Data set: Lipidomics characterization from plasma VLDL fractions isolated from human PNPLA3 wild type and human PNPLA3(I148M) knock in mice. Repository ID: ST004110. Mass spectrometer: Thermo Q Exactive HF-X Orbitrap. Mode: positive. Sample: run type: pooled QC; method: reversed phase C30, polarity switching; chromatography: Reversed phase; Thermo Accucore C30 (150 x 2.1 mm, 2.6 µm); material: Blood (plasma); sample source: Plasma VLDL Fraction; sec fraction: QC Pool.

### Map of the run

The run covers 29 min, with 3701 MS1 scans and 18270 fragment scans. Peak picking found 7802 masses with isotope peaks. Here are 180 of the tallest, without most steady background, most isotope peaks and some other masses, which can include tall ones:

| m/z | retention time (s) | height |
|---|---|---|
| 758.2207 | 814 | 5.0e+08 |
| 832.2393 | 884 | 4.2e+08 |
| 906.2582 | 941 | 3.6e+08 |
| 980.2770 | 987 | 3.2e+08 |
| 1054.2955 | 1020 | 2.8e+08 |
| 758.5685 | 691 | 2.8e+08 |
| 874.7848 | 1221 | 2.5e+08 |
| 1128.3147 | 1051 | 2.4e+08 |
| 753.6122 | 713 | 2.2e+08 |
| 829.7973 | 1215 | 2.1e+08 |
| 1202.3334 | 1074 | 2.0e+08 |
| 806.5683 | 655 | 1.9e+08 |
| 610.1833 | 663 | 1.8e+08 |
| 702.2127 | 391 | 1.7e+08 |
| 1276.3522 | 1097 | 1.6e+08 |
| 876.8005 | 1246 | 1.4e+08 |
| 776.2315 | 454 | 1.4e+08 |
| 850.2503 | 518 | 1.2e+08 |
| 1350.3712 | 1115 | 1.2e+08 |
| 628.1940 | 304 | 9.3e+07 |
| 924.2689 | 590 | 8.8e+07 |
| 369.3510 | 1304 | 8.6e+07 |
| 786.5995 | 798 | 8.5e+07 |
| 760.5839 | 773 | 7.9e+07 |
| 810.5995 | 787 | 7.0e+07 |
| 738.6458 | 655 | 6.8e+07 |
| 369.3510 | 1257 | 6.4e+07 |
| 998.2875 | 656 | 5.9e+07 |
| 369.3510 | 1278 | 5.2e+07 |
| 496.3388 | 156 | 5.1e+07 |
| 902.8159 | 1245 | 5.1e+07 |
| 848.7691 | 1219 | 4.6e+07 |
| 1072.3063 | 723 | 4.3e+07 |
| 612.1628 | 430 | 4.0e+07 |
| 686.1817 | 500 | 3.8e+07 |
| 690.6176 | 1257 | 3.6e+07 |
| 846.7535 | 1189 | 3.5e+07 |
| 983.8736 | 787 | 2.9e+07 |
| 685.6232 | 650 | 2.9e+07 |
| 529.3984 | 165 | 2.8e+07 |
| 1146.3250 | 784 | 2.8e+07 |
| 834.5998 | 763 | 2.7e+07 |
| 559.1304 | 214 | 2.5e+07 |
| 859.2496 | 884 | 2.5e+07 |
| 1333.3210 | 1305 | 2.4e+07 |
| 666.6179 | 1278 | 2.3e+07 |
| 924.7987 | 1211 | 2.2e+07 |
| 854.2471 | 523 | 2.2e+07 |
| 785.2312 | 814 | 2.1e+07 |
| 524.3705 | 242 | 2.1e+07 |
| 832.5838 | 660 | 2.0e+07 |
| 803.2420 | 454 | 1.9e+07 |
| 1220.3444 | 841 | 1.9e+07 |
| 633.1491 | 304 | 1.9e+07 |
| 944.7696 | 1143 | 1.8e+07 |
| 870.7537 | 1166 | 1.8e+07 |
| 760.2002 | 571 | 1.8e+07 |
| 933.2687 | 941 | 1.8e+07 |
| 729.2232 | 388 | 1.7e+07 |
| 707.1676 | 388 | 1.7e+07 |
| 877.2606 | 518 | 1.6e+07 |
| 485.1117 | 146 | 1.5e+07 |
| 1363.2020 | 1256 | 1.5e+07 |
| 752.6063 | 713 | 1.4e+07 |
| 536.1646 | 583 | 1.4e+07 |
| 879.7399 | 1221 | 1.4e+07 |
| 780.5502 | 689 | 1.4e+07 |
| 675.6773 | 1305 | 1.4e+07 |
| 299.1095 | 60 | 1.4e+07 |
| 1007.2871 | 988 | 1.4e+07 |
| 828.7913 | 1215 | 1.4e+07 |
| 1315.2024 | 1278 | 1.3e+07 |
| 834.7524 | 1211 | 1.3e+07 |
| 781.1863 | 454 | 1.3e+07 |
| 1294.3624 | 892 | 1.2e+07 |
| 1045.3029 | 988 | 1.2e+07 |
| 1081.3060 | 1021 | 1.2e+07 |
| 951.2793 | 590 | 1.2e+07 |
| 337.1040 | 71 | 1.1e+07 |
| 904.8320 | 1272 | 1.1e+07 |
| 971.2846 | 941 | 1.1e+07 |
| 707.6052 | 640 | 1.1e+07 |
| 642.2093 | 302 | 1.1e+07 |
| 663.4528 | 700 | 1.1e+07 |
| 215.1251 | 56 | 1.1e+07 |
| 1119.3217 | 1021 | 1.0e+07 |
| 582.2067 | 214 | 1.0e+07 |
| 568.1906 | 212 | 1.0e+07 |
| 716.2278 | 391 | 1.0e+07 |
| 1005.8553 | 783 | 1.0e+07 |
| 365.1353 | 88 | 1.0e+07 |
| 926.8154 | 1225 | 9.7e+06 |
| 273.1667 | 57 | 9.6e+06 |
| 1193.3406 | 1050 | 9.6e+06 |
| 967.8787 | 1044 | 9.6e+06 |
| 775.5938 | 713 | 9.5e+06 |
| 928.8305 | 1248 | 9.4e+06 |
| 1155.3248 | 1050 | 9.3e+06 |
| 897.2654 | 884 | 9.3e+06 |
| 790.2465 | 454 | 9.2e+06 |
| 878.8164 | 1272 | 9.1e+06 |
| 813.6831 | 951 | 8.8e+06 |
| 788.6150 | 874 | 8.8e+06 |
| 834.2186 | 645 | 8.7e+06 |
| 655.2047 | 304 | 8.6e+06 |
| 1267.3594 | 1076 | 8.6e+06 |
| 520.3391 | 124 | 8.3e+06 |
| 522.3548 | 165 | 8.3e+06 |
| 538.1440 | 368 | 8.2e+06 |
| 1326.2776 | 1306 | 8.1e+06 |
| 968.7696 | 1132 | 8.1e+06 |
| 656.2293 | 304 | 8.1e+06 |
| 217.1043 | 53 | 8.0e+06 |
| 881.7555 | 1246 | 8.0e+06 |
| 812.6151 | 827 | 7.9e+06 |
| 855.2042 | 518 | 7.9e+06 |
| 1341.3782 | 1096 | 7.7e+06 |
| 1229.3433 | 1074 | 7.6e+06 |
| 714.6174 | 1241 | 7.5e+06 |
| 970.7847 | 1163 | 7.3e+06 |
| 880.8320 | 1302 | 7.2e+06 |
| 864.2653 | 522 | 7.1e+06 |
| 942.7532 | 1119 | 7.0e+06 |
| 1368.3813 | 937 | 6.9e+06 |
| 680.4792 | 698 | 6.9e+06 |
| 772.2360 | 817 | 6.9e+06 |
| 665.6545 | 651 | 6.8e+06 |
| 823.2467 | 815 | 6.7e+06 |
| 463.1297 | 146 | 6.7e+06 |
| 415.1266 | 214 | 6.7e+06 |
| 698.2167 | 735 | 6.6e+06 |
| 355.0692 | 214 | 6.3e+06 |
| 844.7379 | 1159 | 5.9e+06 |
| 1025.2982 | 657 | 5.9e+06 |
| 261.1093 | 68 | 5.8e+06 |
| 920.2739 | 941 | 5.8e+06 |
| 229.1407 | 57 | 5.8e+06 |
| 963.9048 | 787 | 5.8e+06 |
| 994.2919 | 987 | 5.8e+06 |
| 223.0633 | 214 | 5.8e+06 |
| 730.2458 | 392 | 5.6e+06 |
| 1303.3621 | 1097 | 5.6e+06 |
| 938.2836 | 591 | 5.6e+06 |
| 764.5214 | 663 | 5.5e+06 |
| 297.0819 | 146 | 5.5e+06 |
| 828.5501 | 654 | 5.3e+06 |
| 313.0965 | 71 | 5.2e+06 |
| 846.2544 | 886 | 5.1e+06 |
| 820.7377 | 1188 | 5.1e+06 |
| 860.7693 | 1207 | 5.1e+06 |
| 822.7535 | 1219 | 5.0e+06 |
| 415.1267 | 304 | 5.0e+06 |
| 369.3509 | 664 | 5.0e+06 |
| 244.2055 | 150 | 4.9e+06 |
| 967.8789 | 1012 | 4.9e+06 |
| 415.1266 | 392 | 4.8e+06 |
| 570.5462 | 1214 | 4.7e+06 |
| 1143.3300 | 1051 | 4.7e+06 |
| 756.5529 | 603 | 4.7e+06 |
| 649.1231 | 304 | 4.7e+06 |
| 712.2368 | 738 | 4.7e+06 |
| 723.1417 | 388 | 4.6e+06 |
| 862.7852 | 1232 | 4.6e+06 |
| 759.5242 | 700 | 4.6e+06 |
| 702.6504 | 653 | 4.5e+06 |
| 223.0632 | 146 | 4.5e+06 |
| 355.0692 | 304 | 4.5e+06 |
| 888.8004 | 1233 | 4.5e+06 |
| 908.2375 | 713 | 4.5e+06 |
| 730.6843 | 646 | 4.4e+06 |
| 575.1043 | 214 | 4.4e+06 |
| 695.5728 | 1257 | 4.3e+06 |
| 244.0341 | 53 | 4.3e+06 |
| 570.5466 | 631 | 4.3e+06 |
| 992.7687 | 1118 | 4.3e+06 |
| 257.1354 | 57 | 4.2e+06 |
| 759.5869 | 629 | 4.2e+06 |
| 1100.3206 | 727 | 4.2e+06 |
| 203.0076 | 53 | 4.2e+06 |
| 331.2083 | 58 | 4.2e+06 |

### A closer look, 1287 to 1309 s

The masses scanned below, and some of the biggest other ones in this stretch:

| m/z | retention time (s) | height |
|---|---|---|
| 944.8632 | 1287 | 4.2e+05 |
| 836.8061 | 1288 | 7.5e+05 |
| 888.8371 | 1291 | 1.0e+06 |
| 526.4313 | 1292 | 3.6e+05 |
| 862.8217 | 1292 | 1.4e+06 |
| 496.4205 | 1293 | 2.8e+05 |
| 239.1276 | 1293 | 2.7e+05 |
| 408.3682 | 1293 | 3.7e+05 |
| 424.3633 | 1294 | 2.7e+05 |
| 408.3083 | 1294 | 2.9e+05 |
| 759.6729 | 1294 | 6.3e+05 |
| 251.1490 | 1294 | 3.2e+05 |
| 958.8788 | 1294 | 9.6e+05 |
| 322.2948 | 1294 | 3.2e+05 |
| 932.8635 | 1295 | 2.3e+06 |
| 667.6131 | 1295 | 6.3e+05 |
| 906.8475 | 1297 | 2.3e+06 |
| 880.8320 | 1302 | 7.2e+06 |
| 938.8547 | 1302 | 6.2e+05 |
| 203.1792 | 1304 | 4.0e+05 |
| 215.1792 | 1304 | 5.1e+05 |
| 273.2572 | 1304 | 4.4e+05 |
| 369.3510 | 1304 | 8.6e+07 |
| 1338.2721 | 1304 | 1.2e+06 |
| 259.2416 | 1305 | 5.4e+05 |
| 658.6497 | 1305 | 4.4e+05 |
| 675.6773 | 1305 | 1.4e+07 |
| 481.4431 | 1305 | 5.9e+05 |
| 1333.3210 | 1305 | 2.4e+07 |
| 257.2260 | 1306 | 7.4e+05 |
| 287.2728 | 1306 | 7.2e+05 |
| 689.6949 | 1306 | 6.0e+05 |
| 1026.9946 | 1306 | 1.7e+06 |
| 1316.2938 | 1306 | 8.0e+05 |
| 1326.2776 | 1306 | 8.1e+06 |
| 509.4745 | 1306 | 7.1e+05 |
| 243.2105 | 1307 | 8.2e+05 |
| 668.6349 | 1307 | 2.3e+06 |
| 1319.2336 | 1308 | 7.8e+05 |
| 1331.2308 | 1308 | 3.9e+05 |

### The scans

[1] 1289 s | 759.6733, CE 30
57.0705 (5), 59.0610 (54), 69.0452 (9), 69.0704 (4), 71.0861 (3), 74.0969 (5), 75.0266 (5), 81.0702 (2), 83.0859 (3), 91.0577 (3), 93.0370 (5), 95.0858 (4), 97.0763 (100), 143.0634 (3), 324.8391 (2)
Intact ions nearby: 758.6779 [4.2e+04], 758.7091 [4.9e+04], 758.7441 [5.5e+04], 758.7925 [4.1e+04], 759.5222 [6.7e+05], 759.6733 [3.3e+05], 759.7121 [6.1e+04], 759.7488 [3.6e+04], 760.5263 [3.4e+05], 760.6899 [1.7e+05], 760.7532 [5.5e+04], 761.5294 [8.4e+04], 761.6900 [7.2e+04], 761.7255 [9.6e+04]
Small ions: 97.0763 C5H9N2+, 69.0452 C3H5N2+. The spectrum may be mixed.

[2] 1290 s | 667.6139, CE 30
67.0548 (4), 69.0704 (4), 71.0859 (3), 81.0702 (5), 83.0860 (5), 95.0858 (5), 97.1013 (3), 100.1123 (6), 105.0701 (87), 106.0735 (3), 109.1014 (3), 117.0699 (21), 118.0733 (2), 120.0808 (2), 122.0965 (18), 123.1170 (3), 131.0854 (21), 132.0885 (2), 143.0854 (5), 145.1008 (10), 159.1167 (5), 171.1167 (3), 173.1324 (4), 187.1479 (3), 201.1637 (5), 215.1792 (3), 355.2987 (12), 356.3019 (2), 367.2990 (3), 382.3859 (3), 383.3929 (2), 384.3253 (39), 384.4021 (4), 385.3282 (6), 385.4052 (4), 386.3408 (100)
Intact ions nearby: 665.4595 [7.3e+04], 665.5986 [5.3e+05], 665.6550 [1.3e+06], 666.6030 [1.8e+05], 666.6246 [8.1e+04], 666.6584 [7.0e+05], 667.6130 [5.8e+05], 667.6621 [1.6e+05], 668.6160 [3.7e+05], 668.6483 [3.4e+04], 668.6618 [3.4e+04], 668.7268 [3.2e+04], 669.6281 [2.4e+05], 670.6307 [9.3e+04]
Small ions: 159.1167 C12H15+, 131.0854 C10H11+, 122.0965 C8H12N+, 117.0699 C9H9+, 105.0701 C8H9+, 100.1123 C6H14N+.

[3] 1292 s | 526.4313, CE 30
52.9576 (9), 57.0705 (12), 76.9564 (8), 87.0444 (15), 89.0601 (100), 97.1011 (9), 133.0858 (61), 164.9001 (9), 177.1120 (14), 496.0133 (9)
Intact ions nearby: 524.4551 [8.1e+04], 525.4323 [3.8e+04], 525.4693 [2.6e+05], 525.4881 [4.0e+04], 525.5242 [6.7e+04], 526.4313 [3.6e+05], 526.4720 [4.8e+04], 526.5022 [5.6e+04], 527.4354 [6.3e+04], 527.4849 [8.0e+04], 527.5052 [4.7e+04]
C27H60NO8+; most likely C27H56O8 as [M+NH4]+. No structure assigned. (p = 0.93). Likely class: Organooxygen compounds.
Structure candidates for C27H56O8 [M+NH4]+, most likely first: 0.19 CCCCCCCCCCCCCOCCOCCOCCOCCOCCOCCOCCO; 0.10 CCCCCCCCCCCC(C)OCCOCCOCCOCCOCCOCCOCCO (in silico); 0.71 something else
Fragment ions: 57.0705 C4H9+; 87.0444 C4H7O2+; 97.1011 C7H13+

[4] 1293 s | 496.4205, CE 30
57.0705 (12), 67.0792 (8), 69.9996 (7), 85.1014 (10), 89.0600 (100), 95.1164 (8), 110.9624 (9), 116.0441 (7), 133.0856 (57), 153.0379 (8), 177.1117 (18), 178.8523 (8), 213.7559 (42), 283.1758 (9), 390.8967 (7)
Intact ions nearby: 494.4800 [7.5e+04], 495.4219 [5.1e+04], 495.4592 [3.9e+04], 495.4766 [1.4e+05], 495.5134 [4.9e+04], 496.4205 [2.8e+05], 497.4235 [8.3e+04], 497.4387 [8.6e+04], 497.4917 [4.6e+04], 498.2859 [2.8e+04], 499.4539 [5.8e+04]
[M+NH4]+ of C26H54O7; a weak lead is 3,6,9,12,15,18-Hexaoxadotriacontan-1-ol, CCCCCCCCCCCCCCOCCOCCOCCOCCOCCOCCO or something close to it. (p = 0.51). Likely class: Organooxygen compounds.
Structure candidates for C26H54O7 [M+NH4]+, most likely first: 0.26 3,6,9,12,15,18-Hexaoxadotriacontan-1-ol, CCCCCCCCCCCCCCOCCOCCOCCOCCOCCOCCO; 0.74 something else
Fragment ions: 57.0705 C4H9+; 85.1014 C6H13+; 283.1758 C12H27O7+

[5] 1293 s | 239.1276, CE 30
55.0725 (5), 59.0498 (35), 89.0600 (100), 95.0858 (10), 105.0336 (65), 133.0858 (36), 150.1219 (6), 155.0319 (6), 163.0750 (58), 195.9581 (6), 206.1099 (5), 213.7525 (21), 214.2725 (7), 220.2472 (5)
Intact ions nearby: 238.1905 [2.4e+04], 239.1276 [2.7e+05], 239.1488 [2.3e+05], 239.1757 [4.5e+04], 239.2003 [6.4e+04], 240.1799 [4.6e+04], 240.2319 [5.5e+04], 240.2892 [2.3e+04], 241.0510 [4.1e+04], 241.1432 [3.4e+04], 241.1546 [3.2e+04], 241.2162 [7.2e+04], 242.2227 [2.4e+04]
C13H19O4+; most likely C13H18O4 as [M+H]+. No structure assigned. (p = 0.89) The spectrum may be mixed.
Structure candidates for C13H18O4 [M+H]+, most likely first: 0.14 2-[2-(2-methoxyethoxy)ethoxy]-1-phenylethanone, COCCOCCOCC(=O)c1ccccc1; 0.09 1-(2-hydroxypropoxy)propan-2-yl benzoate, CC(O)COCC(C)OC(=O)c1ccccc1; 0.77 something else
Fragment ions: 59.0498 C3H7O+; 89.0600 C4H9O2+; 95.0858 C7H11+; 105.0336 C7H5O+; 133.0858 C6H13O3+; 163.0750 C10H11O2+ (C3H8O2 lost)

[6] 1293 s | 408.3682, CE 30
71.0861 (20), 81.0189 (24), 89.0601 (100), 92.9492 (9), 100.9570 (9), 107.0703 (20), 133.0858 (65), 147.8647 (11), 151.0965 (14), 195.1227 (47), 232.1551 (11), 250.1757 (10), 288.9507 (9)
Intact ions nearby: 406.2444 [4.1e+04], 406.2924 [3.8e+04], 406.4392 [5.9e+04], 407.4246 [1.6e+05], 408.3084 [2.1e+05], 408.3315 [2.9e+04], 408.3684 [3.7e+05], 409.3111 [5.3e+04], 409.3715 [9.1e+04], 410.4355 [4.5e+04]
[M+NH4]+ of C22H46O5; a weak lead is 2-[2-[2-(2-tetradecoxyethoxy)ethoxy]ethoxy]ethanol, CCCCCCCCCCCCCCOCCOCCOCCOCCO or something close to it. (p = 0.51). Likely class: Organooxygen compounds.
Structure candidates for C22H46O5 [M+NH4]+, most likely first: 0.37 2-[2-[2-(2-tetradecoxyethoxy)ethoxy]ethoxy]ethanol, CCCCCCCCCCCCCCOCCOCCOCCOCCO; 0.63 something else
Fragment ions: 71.0861 C5H11+; 107.0703 C4H11O3+; 151.0965 C6H15O4+; 195.1227 C8H19O5+

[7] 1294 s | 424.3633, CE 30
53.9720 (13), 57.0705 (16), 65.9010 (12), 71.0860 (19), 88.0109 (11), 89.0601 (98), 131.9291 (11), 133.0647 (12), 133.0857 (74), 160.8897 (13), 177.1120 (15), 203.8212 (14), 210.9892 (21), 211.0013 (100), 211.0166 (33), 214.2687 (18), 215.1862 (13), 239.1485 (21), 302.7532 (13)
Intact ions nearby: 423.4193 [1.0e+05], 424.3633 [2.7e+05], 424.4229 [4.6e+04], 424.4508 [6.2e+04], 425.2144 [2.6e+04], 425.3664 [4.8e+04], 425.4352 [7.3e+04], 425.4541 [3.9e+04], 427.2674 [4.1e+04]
Ion formula C22H50NO6+; adduct and structure open. A better scan would help confirm this.

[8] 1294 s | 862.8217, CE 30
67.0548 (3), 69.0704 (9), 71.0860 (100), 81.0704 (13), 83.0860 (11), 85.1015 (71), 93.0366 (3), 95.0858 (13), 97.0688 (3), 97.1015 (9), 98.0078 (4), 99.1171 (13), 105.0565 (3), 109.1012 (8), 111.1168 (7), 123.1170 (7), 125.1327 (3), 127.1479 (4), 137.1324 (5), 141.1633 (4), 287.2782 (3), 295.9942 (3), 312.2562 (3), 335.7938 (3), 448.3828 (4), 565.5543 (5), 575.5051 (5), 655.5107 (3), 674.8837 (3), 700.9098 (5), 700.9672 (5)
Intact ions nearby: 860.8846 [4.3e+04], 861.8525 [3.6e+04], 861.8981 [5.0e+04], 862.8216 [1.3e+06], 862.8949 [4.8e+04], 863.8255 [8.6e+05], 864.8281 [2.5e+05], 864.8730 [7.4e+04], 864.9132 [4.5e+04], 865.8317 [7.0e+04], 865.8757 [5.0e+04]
Best ion formula, uncertain: C55H108NO5+.
Fragment ions: 69.0704 C5H9+; 71.0860 C5H11+; 81.0704 C6H9+; 83.0860 C6H11+; 85.1015 C6H13+; 95.0858 C7H11+; 97.1015 C7H13+; 99.1171 C7H15+; 109.1012 C8H13+; 111.1168 C8H15+; 123.1170 C9H15+; 127.1479 C9H19+; 137.1324 C10H17+; 565.5543 C37H73O3+

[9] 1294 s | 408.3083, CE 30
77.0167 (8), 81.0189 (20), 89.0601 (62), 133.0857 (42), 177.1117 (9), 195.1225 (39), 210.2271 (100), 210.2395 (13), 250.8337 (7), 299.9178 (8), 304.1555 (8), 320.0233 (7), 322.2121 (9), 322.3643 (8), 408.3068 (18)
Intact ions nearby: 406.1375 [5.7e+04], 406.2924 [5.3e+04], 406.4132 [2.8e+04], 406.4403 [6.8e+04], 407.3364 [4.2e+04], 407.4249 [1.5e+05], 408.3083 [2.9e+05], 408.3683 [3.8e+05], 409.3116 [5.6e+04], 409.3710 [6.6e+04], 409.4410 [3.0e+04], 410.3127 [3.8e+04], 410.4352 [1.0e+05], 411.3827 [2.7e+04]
Small ions: 133.0857 C6H13O3+, 89.0601 C4H9O2+. The spectrum may be mixed.

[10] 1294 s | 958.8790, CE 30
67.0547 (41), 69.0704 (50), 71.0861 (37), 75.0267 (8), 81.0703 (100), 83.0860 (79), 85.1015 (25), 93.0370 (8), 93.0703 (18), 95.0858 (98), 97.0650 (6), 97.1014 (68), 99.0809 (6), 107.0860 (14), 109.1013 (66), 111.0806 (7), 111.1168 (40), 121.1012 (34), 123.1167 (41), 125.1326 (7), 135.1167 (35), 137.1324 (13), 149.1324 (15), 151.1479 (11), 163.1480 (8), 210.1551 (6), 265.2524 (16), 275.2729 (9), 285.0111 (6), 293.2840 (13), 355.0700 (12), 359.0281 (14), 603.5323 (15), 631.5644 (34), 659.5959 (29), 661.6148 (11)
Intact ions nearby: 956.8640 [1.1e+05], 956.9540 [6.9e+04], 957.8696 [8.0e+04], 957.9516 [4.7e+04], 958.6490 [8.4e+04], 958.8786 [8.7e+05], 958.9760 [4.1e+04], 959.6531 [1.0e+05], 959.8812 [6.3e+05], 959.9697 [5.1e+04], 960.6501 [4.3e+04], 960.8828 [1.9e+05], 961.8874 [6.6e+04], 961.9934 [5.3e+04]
Lipid: TG 58:3 (C61H112O6, [M+NH4]+).
Fragment ions: 67.0547 C5H7+; 69.0704 C5H9+; 71.0861 C5H11+; 81.0703 C6H9+; 83.0860 C6H11+; 85.1015 C6H13+; 93.0703 C7H9+; 95.0858 C7H11+; 97.0650 C6H9O+; 97.1014 C7H13+; 99.0809 C6H11O+; 107.0860 C8H11+; 109.1013 C8H13+; 111.0806 C7H11O+; 111.1168 C8H15+; 121.1012 C9H13+; 123.1167 C9H15+; 125.1326 C9H17+; 135.1167 C10H15+; 137.1324 C10H17+; 149.1324 C11H17+; 151.1479 C11H19+; 163.1480 C12H19+; 265.2524 C18H33O+; 275.2729 C20H35+; 293.2840 C20H37O+; 659.5959 C43H79O4+; 661.6148 C43H81O4+

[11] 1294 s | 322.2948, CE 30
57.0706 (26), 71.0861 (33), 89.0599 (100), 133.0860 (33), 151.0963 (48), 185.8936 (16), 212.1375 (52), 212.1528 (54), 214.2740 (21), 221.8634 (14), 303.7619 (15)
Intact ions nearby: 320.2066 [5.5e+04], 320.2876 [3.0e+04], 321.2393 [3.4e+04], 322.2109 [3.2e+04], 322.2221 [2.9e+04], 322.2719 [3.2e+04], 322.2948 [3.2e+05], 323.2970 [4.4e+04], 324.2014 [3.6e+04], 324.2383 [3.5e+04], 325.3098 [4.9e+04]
[M+NH4]+ of C17H36O4; a weak lead is 2-[2-(2-undecoxyethoxy)ethoxy]ethanol, CCCCCCCCCCCOCCOCCOCCO or something close to it. (p = 0.53).
Fragment ions: 57.0706 C4H9+; 71.0861 C5H11+; 151.0963 C6H15O4+

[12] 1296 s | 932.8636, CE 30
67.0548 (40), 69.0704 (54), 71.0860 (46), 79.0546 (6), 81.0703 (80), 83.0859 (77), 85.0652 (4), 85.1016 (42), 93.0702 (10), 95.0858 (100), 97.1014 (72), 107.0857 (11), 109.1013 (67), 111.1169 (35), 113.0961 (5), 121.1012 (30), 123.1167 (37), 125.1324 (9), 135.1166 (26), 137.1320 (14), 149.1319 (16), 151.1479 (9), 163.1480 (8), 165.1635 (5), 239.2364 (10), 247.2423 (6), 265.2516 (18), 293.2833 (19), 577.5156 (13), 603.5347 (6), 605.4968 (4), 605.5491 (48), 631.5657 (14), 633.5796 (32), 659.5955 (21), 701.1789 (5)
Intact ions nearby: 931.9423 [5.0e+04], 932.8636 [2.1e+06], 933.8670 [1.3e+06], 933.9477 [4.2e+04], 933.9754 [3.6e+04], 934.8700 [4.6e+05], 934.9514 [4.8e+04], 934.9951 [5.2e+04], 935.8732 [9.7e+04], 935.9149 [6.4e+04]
Lipid: TG 56:2 (C59H110O6, [M+NH4]+). Only the total of carbons and double bonds is known.
Fragment ions: 67.0548 C5H7+; 69.0704 C5H9+; 71.0860 C5H11+; 79.0546 C6H7+; 81.0703 C6H9+; 83.0859 C6H11+; 85.0652 C5H9O+; 85.1016 C6H13+; 93.0702 C7H9+; 95.0858 C7H11+; 97.1014 C7H13+; 107.0857 C8H11+; 109.1013 C8H13+; 111.1169 C8H15+; 113.0961 C7H13O+; 121.1012 C9H13+; 123.1167 C9H15+; 125.1324 C9H17+; 135.1166 C10H15+; 137.1320 C10H17+; 149.1319 C11H17+; 151.1479 C11H19+; 163.1480 C12H19+; 165.1635 C12H21+; 239.2364 C16H31O+; 247.2423 C18H31+; 293.2833 C20H37O+; 603.5347 C39H71O4+; 605.5491 C39H73O4+; 631.5657 C41H75O4+

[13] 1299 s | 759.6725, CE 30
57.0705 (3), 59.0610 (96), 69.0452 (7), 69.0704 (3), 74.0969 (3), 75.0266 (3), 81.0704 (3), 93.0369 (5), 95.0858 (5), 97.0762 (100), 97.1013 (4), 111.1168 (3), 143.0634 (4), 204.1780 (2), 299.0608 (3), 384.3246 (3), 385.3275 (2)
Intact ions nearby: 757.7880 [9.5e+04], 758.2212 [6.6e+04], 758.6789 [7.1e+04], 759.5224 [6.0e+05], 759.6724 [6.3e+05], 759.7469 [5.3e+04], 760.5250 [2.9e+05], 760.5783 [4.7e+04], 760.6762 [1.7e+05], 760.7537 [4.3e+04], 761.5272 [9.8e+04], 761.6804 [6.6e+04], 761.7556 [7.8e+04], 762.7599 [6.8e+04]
Small ions: 97.0762 C5H9N2+, 69.0452 C3H5N2+. The spectrum may be mixed.

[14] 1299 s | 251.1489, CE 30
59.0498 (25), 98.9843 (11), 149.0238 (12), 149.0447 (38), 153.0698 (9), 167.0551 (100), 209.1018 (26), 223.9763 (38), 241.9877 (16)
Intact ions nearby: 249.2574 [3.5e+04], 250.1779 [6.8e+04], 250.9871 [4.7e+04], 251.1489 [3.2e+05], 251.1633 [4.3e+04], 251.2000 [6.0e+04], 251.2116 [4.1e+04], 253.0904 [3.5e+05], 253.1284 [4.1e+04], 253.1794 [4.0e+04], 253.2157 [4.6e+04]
Likely siloxane background ion. (p = 0.95)

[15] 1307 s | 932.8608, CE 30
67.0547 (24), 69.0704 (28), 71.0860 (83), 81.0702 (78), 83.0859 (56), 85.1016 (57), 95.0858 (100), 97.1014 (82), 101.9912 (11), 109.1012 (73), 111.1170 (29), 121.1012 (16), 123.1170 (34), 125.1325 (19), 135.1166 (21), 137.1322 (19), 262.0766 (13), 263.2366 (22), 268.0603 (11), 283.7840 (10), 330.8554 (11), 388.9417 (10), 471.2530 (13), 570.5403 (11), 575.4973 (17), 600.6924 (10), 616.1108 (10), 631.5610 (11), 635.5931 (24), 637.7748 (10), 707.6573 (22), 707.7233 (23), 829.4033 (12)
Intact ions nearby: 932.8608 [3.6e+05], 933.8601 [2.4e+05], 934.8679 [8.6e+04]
C59H114NO6+; most likely C59H110O6 as [M+NH4]+. No structure assigned. (p = 0.95). Likely class: Glycerolipids.
Fragment ions: 67.0547 C5H7+; 69.0704 C5H9+; 71.0860 C5H11+; 81.0702 C6H9+; 83.0859 C6H11+; 85.1016 C6H13+; 95.0858 C7H11+; 97.1014 C7H13+; 109.1012 C8H13+; 111.1170 C8H15+; 121.1012 C9H13+; 123.1170 C9H15+; 125.1325 C9H17+; 135.1166 C10H15+; 137.1322 C10H17+; 263.2366 C18H31O+; 707.6573 C45H87O5+

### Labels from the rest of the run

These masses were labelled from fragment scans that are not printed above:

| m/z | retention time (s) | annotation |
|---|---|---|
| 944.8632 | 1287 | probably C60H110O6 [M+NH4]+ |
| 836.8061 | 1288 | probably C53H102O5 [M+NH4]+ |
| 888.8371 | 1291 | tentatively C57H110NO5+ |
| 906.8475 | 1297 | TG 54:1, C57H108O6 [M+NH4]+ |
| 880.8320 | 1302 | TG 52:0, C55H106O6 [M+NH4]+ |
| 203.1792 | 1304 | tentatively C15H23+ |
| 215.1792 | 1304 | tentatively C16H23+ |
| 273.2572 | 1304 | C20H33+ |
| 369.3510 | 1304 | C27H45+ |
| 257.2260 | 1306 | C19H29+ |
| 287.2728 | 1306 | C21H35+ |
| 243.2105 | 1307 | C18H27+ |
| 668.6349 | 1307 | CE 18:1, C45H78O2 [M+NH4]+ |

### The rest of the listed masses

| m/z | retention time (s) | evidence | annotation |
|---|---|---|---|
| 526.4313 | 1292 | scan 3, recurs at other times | probably C27H56O8 [M+NH4]+ (perhaps background, or a peak's tail) |
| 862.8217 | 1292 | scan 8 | tentatively C55H108NO5+ |
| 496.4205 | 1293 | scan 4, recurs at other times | tentatively 3,6,9,12,15,18-Hexaoxadotriacontan-1-ol or an isomer, C26H54O7 [M+NH4]+, usually a lab contaminant (perhaps background, or a peak's tail) |
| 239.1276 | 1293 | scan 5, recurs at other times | probably C13H18O4 [M+H]+ (the spectrum may be mixed) (perhaps background, or a peak's tail) |
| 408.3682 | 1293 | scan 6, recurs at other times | tentatively 2-[2-[2-(2-tetradecoxyethoxy)ethoxy]ethoxy]ethanol or an isomer, C22H46O5 [M+NH4]+, usually a lab contaminant (perhaps background, or a peak's tail) |
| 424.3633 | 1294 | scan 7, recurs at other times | probably C22H50NO6+ (perhaps background, or a peak's tail) |
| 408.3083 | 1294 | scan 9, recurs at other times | unknown (perhaps background, or a peak's tail) |
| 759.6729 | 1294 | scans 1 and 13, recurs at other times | unknown (perhaps background, or a peak's tail) |
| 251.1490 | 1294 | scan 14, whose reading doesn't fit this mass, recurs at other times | unknown (perhaps background, or a peak's tail) |
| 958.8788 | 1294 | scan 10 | TG 58:3, C61H112O6 [M+NH4]+ |
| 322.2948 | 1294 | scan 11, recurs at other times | tentatively 2-[2-(2-undecoxyethoxy)ethoxy]ethanol or an isomer, C17H36O4 [M+NH4]+, usually a lab contaminant (perhaps background, or a peak's tail) |
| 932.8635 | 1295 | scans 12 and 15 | TG 56:2, C59H110O6 [M+NH4]+ |
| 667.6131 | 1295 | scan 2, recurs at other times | unknown (perhaps background, or a peak's tail) |
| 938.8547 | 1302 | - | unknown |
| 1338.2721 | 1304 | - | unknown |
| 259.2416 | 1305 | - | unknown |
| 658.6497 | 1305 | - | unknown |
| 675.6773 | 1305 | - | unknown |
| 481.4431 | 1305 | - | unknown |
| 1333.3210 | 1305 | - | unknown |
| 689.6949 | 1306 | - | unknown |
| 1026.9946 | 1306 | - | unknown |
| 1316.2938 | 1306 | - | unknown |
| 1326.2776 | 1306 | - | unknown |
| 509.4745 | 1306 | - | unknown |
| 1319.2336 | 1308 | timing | probably [2M+NH4]+ of the molecule that gives 668.6349 (CE 18:1) |
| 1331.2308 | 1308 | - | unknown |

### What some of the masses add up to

- At 1307 s, 2 masses probably come from one molecule, CE 18:1 (C45H78O2): 668.6349 [M+NH4]+ and 1319.2336 [2M+NH4]+.